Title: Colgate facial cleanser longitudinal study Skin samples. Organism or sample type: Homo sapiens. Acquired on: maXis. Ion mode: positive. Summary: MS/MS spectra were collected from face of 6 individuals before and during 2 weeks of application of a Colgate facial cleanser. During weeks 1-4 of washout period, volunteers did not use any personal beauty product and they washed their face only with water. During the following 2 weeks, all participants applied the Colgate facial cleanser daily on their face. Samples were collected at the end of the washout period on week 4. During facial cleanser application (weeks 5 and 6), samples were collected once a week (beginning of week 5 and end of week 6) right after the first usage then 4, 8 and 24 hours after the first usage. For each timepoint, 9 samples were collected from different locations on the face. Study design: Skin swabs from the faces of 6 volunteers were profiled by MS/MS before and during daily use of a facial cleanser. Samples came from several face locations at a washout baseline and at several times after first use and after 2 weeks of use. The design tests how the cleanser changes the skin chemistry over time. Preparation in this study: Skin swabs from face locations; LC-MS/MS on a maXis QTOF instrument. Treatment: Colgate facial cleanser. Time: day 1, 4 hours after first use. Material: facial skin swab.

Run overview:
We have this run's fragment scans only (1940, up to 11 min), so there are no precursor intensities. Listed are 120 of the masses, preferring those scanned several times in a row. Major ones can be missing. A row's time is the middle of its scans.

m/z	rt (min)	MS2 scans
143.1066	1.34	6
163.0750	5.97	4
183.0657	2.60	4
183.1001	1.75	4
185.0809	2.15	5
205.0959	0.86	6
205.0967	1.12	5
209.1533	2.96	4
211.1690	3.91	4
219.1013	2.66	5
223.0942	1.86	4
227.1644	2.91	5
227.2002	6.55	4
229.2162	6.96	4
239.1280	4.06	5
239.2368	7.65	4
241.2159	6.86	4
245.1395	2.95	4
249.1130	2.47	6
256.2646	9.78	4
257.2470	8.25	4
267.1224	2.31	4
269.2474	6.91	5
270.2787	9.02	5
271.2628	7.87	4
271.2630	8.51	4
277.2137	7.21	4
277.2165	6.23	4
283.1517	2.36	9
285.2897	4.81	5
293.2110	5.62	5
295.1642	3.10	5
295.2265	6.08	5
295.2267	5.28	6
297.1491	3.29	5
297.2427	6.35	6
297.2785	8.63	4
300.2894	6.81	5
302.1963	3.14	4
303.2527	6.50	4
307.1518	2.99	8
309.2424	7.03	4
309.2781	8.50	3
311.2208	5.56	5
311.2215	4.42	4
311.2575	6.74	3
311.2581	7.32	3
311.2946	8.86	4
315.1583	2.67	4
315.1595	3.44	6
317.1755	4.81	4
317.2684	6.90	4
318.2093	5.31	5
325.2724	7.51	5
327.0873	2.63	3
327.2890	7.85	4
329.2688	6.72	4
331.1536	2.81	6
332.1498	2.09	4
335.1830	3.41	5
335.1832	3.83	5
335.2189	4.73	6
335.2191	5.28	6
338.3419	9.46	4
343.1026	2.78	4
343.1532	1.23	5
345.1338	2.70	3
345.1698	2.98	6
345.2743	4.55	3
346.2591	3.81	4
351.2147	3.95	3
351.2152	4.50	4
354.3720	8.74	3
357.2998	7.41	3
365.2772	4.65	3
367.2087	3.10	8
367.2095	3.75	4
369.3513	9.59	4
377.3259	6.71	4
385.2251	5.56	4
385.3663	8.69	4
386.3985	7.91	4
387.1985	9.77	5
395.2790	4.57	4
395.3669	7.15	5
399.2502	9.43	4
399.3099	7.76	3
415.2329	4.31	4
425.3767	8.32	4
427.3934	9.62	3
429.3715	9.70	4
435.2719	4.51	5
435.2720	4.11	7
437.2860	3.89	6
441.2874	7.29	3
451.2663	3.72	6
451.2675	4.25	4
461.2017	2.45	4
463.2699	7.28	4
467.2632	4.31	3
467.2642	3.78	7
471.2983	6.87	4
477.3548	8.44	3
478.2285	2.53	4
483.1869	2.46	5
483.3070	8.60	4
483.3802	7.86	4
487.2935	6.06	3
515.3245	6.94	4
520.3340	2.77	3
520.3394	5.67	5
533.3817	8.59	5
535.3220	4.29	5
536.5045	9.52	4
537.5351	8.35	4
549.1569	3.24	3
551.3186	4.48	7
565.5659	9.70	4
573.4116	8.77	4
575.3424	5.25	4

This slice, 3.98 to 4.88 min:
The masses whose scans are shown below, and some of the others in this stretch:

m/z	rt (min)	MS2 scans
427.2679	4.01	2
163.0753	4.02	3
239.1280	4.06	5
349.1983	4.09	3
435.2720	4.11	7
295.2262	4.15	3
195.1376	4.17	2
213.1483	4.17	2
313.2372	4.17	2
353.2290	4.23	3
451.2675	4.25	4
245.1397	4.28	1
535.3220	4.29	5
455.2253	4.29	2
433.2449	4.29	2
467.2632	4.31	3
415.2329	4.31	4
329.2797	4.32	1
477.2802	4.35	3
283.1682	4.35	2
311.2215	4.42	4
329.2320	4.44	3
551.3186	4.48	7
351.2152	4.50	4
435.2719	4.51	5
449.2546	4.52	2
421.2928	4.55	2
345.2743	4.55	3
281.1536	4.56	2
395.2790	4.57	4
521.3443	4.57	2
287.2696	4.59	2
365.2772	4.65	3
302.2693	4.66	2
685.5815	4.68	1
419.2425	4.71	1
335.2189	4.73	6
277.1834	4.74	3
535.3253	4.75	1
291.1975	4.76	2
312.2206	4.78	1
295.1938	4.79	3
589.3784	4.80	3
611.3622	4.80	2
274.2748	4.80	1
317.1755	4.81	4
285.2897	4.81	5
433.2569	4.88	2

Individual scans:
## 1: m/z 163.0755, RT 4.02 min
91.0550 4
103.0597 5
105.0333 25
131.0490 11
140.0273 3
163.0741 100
Ion formula C10H11O2+; adduct and structure open. Estimated probability 1.00.
Ranked candidates for C10H10O2 [M+H]+:
3-methoxy-1-phenylprop-2-en-1-one, COC=CC(=O)c1ccccc1 0.26
something else 0.74
Peak formulas, by exact mass:
91.0550 C7H7+ loss of C3H4O2
105.0333 C7H5O+ loss of C3H6O
131.0490 C9H7O+ loss of CH4O
163.0741 C10H11O2+ (precursor)

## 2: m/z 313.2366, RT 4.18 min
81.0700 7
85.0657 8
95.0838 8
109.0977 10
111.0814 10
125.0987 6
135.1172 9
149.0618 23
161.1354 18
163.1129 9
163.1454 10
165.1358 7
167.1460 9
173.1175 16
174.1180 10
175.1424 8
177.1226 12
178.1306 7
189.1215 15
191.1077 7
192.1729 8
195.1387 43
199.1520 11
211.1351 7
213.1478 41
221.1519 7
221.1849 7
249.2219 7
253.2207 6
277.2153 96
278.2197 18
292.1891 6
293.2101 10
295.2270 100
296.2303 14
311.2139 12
Ion formula C18H33O4+; adduct and structure open. Estimated probability 1.00.
Peak formulas, by exact mass:
81.0700 C6H9+
85.0657 C5H9O+
111.0814 C7H11O+
135.1172 C10H15+ loss of C8H18O4
173.1175 C9H17O3+ loss of C9H16O
195.1387 C12H19O2+ loss of C6H14O2
213.1478 C12H21O3+ loss of C6H12O
249.2219 C17H29O+ loss of CH2O2 + H2O
277.2153 C18H29O2+ loss of 2 H2O
295.2270 C18H31O3+ loss of H2O

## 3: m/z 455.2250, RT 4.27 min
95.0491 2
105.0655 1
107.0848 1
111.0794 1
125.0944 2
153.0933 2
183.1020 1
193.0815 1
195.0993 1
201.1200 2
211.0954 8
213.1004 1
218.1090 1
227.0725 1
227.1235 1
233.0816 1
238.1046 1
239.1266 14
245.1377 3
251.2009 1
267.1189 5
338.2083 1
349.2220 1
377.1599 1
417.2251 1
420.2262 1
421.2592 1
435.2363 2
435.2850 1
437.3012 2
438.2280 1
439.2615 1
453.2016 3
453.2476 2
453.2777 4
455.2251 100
Ion formula probably C21H36NaO9+.
Peak formulas, by exact mass:
95.0491 C6H7O+
107.0848 C8H11+
111.0794 C7H11O+
125.0944 C6H14NaO+
183.1020 C10H15O3+
195.0993 C9H16NaO3+
227.1235 C10H20NaO4+
233.0816 C13H13O4+
245.1377 C12H21O5+
251.2009 C16H27O2+
267.1189 C12H20NaO5+ loss of C9H16O4
349.2220 C17H33O7+ loss of C4H3NaO2
455.2251 C21H36NaO9+ (precursor)

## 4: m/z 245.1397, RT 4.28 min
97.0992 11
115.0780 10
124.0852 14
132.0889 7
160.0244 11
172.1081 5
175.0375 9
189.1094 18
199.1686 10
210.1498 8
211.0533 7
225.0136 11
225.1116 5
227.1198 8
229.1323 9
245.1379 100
Ion formula probably C12H21O5+. This scan alone may not settle the call.

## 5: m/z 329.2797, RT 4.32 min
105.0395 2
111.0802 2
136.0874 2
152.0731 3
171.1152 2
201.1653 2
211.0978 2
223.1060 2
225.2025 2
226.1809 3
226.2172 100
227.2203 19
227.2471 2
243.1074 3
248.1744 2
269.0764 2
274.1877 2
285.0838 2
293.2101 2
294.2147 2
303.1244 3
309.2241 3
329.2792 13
Ion formula C18H37N2O3+; adduct and structure open. Estimated probability 1.00.
Peak formulas, by exact mass:
226.2172 C14H28NO+ loss of C4H9NO2
329.2792 C18H37N2O3+ (precursor)

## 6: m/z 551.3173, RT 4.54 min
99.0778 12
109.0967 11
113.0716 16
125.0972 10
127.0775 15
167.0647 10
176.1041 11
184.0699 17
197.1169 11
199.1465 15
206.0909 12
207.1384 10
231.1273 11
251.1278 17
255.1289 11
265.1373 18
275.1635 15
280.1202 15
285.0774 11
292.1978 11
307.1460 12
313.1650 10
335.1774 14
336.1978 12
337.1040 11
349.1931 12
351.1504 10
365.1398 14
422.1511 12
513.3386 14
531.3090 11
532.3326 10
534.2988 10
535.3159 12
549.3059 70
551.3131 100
Neutral losses: HF to 531.3090. By mass alone: 125.0972 C8H13O+, 113.0716 C5H9N2O+. No formula scored well. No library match.

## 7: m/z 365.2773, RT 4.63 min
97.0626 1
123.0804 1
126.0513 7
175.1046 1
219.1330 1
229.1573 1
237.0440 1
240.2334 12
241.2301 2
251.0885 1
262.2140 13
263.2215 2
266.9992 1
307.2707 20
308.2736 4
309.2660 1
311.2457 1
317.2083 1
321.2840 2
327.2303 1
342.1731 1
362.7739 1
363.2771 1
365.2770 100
Lauramidopropyl betaine, CCCCCCCCCCCC(=O)NCCC[N+](C)(C)CC(=O)[O-] or a close isomer (C19H38N2O3, [M+Na]+). Estimated probability 0.90. Class: Carboxylic acids and derivatives.
Peak formulas, by exact mass:
97.0626 C4H10NaO+
123.0804 C8H11O+
126.0513 C4H9NNaO2+
240.2334 C15H30NO+ loss of C4H8NNaO2
307.2707 C17H36N2NaO+ loss of C2H2O2
365.2770 C19H38N2NaO3+ (precursor)

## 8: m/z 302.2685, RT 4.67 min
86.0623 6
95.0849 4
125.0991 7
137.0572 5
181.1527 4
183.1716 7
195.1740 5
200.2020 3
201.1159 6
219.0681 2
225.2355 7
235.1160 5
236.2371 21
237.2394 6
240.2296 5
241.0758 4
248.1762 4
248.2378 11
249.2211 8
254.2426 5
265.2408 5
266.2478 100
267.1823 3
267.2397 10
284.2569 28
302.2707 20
Ion formula probably C17H36NO3+. This scan alone may not settle the call. Estimated probability 0.84.
Peak formulas, by exact mass:
95.0849 C7H11+
236.2371 C16H30N+
248.2378 C17H30N+ loss of 3 H2O
249.2211 C17H29O+ loss of 2 H2O + NH3
266.2478 C17H32NO+ loss of 2 H2O
284.2569 C17H34NO2+ loss of H2O
302.2707 C17H36NO3+ (precursor)

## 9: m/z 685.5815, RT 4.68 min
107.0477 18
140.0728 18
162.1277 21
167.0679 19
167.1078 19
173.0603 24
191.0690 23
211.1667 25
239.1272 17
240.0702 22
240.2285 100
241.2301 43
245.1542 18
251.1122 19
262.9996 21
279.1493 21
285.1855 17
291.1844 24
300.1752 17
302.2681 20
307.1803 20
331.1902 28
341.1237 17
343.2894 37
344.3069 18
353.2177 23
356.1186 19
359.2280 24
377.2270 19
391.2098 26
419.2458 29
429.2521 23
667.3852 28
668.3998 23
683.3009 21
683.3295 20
Appears at about the same time as scan 7, and together they fit one molecule, C19H38N2O3, as [M+Na]+ there and [2M+H]+ here. The ion is then C38H77N4O6+.
Peak formulas, by exact mass:
162.1277 C11H16N+
173.0603 C11H9O2+
191.0690 C11H11O3+
245.1542 C16H21O2+
251.1122 C11H15N4O3+
279.1493 C18H19N2O+
285.1855 C19H25O2+
291.1844 C20H23N2+
300.1752 C22H22N+
302.2681 C17H36NO3+
307.1803 C20H23N2O+
344.3069 C22H38N3+
353.2177 C17H29N4O4+
359.2280 C16H31N4O5+

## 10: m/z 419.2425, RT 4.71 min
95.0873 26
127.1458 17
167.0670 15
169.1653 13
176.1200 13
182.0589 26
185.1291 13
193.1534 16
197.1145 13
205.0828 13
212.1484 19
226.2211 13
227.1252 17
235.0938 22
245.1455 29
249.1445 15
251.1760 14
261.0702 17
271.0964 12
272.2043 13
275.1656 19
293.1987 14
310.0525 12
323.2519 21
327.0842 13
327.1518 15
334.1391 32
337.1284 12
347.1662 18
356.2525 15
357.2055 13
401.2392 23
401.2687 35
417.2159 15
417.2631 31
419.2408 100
Ion formula probably C24H35O6+. Some main peaks are unassigned, so the spectrum may be mixed.

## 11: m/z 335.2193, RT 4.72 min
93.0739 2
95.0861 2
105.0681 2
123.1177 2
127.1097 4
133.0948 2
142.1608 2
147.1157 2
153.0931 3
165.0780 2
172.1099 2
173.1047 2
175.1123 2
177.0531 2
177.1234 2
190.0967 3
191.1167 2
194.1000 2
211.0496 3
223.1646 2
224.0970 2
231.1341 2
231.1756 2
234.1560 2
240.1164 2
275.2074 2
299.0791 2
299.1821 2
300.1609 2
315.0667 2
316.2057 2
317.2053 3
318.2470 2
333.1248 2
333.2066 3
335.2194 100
Ion formula C20H31O4+; adduct and structure open. This scan alone may not settle the call.

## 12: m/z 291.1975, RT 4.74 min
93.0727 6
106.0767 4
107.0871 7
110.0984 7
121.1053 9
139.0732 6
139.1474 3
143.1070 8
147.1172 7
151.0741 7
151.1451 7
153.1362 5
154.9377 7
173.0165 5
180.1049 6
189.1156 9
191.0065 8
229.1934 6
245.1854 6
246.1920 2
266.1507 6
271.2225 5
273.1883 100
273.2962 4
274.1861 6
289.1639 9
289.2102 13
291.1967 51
Ion formula C18H27O3+; adduct and structure open. This scan alone may not settle the call.

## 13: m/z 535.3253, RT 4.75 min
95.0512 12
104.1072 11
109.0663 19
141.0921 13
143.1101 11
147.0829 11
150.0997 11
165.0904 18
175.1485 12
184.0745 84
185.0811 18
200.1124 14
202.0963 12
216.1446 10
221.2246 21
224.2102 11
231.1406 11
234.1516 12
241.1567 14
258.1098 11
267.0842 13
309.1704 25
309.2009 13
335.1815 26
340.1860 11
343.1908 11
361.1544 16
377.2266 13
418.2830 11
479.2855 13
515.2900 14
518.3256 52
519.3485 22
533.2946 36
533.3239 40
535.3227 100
By mass alone: 141.0921 C8H13O2+, 104.1072 C5H14NO+. No formula scored well. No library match.

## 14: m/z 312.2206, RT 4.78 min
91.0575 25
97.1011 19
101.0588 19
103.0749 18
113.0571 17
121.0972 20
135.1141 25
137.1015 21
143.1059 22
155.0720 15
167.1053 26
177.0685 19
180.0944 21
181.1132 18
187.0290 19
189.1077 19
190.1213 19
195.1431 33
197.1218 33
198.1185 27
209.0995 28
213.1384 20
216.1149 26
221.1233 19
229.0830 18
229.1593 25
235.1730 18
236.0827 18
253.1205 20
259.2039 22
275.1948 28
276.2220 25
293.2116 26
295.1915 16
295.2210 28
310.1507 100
Ion formula probably C14H34NO4S+. This ion alone may not settle the call. Some main peaks are unassigned, so the spectrum may be mixed.

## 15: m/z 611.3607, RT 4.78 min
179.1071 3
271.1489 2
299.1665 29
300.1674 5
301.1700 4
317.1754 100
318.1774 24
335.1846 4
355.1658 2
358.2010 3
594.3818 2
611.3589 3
Ion formula probably C28H60NaO8S2+. Estimated probability 0.67.

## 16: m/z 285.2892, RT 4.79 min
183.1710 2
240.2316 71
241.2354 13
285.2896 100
Likely N-[3-(Dimethylamino)propyl]dodecanamide, CCCCCCCCCCCC(=O)NCCCN(C)C or a close isomer (C17H36N2O, [M+H]+). Estimated probability 0.90.
Peak formulas, by exact mass:
240.2316 C15H30NO+ loss of C2H7N
285.2896 C17H37N2O+ (precursor)

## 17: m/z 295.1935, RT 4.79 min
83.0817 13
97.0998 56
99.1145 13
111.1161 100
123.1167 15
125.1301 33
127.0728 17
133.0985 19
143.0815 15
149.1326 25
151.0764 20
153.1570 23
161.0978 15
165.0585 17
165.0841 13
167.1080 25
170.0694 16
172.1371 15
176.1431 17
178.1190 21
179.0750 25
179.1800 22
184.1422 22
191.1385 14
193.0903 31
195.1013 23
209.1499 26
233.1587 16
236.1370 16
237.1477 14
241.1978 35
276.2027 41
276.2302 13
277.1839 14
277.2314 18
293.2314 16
Ion formula probably C14H31O4S+. Some main peaks are unassigned, so the spectrum may be mixed.

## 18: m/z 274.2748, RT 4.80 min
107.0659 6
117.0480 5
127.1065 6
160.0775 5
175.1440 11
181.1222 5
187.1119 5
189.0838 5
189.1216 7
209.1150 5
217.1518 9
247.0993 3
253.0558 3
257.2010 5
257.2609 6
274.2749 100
Ion formula probably C16H36NO2+. This scan alone may not settle the call.

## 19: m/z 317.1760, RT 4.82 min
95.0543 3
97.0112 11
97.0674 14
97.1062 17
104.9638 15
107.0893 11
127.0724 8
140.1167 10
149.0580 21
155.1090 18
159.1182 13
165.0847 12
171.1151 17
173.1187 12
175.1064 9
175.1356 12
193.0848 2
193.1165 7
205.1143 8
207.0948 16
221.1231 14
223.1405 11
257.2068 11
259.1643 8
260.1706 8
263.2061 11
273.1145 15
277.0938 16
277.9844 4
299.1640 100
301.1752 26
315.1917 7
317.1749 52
Ion formula probably C19H25O4+. This scan alone may not settle the call. Some main peaks are unassigned, so the spectrum may be mixed.

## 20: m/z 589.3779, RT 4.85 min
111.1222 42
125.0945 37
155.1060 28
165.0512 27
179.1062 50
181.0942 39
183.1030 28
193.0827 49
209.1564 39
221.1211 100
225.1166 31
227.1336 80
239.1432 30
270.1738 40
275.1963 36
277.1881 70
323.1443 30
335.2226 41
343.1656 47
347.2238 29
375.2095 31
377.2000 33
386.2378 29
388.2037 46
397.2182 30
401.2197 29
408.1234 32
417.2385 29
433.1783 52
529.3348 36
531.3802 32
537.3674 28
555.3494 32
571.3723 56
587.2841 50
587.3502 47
Ion formula C28H61O8S2+; adduct and structure open. This scan alone may not settle the call. Some main peaks are unassigned, so the spectrum may be mixed.

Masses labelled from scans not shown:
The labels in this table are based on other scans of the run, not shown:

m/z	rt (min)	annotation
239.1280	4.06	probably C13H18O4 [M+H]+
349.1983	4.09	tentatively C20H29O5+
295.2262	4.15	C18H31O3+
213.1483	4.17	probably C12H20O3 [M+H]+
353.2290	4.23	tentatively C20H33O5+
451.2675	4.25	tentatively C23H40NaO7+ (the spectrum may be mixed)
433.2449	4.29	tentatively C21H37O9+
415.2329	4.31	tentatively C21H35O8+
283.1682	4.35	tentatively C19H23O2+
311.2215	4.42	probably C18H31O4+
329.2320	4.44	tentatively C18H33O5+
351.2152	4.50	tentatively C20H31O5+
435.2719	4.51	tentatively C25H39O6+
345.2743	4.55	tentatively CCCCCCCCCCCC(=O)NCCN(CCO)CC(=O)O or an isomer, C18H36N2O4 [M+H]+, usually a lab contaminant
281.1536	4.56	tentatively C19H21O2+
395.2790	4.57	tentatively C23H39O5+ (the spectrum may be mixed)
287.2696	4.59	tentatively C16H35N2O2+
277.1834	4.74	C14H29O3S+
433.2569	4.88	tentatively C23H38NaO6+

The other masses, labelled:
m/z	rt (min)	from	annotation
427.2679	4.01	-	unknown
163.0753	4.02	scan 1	C10H11O2+
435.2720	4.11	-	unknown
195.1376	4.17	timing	probably [M+H-H2O]+ of the molecule that gives 213.1483 (C12H20O3)
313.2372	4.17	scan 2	C18H33O4+
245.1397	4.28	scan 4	tentatively C12H21O5+
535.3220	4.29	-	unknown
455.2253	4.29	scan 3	tentatively C21H36NaO9+
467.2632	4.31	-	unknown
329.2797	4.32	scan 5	C18H37N2O3+
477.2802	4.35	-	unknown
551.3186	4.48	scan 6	unknown
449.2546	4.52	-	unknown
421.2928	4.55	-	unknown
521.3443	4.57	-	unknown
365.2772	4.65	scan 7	Lauramidopropyl betaine or an isomer, C19H38N2O3 [M+Na]+, usually a lab contaminant
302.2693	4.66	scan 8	tentatively C17H36NO3+
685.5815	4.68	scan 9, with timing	probably [2M+H]+ of the molecule that gives 365.2772 (Lauramidopropyl betaine or an isomer), usually a lab contaminant
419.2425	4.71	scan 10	tentatively C24H35O6+ (the spectrum may be mixed)
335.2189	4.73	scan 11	probably C20H31O4+
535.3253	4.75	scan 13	unknown
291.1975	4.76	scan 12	probably C18H27O3+
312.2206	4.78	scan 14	tentatively C14H34NO4S+ (the spectrum may be mixed)
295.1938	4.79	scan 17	tentatively C14H31O4S+ (the spectrum may be mixed)
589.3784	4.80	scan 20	probably C28H61O8S2+ (the spectrum may be mixed)
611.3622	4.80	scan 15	tentatively C28H60NaO8S2+
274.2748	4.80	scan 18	tentatively C16H36NO2+
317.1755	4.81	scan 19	tentatively C19H25O4+ (the spectrum may be mixed)
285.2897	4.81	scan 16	likely N-[3-(Dimethylamino)propyl]dodecanamide or an isomer, C17H36N2O [M+H]+, usually a lab contaminant

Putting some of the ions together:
- At 4.17 min, 2 masses probably come from one molecule, C12H20O3: 213.1483 [M+H]+ and 195.1376 [M+H-H2O]+.
- At 4.65 min, 2 masses probably come from one molecule, Lauramidopropyl betaine or an isomer (C19H38N2O3), usually a lab contaminant: 365.2772 [M+Na]+ and 685.5815 [2M+H]+.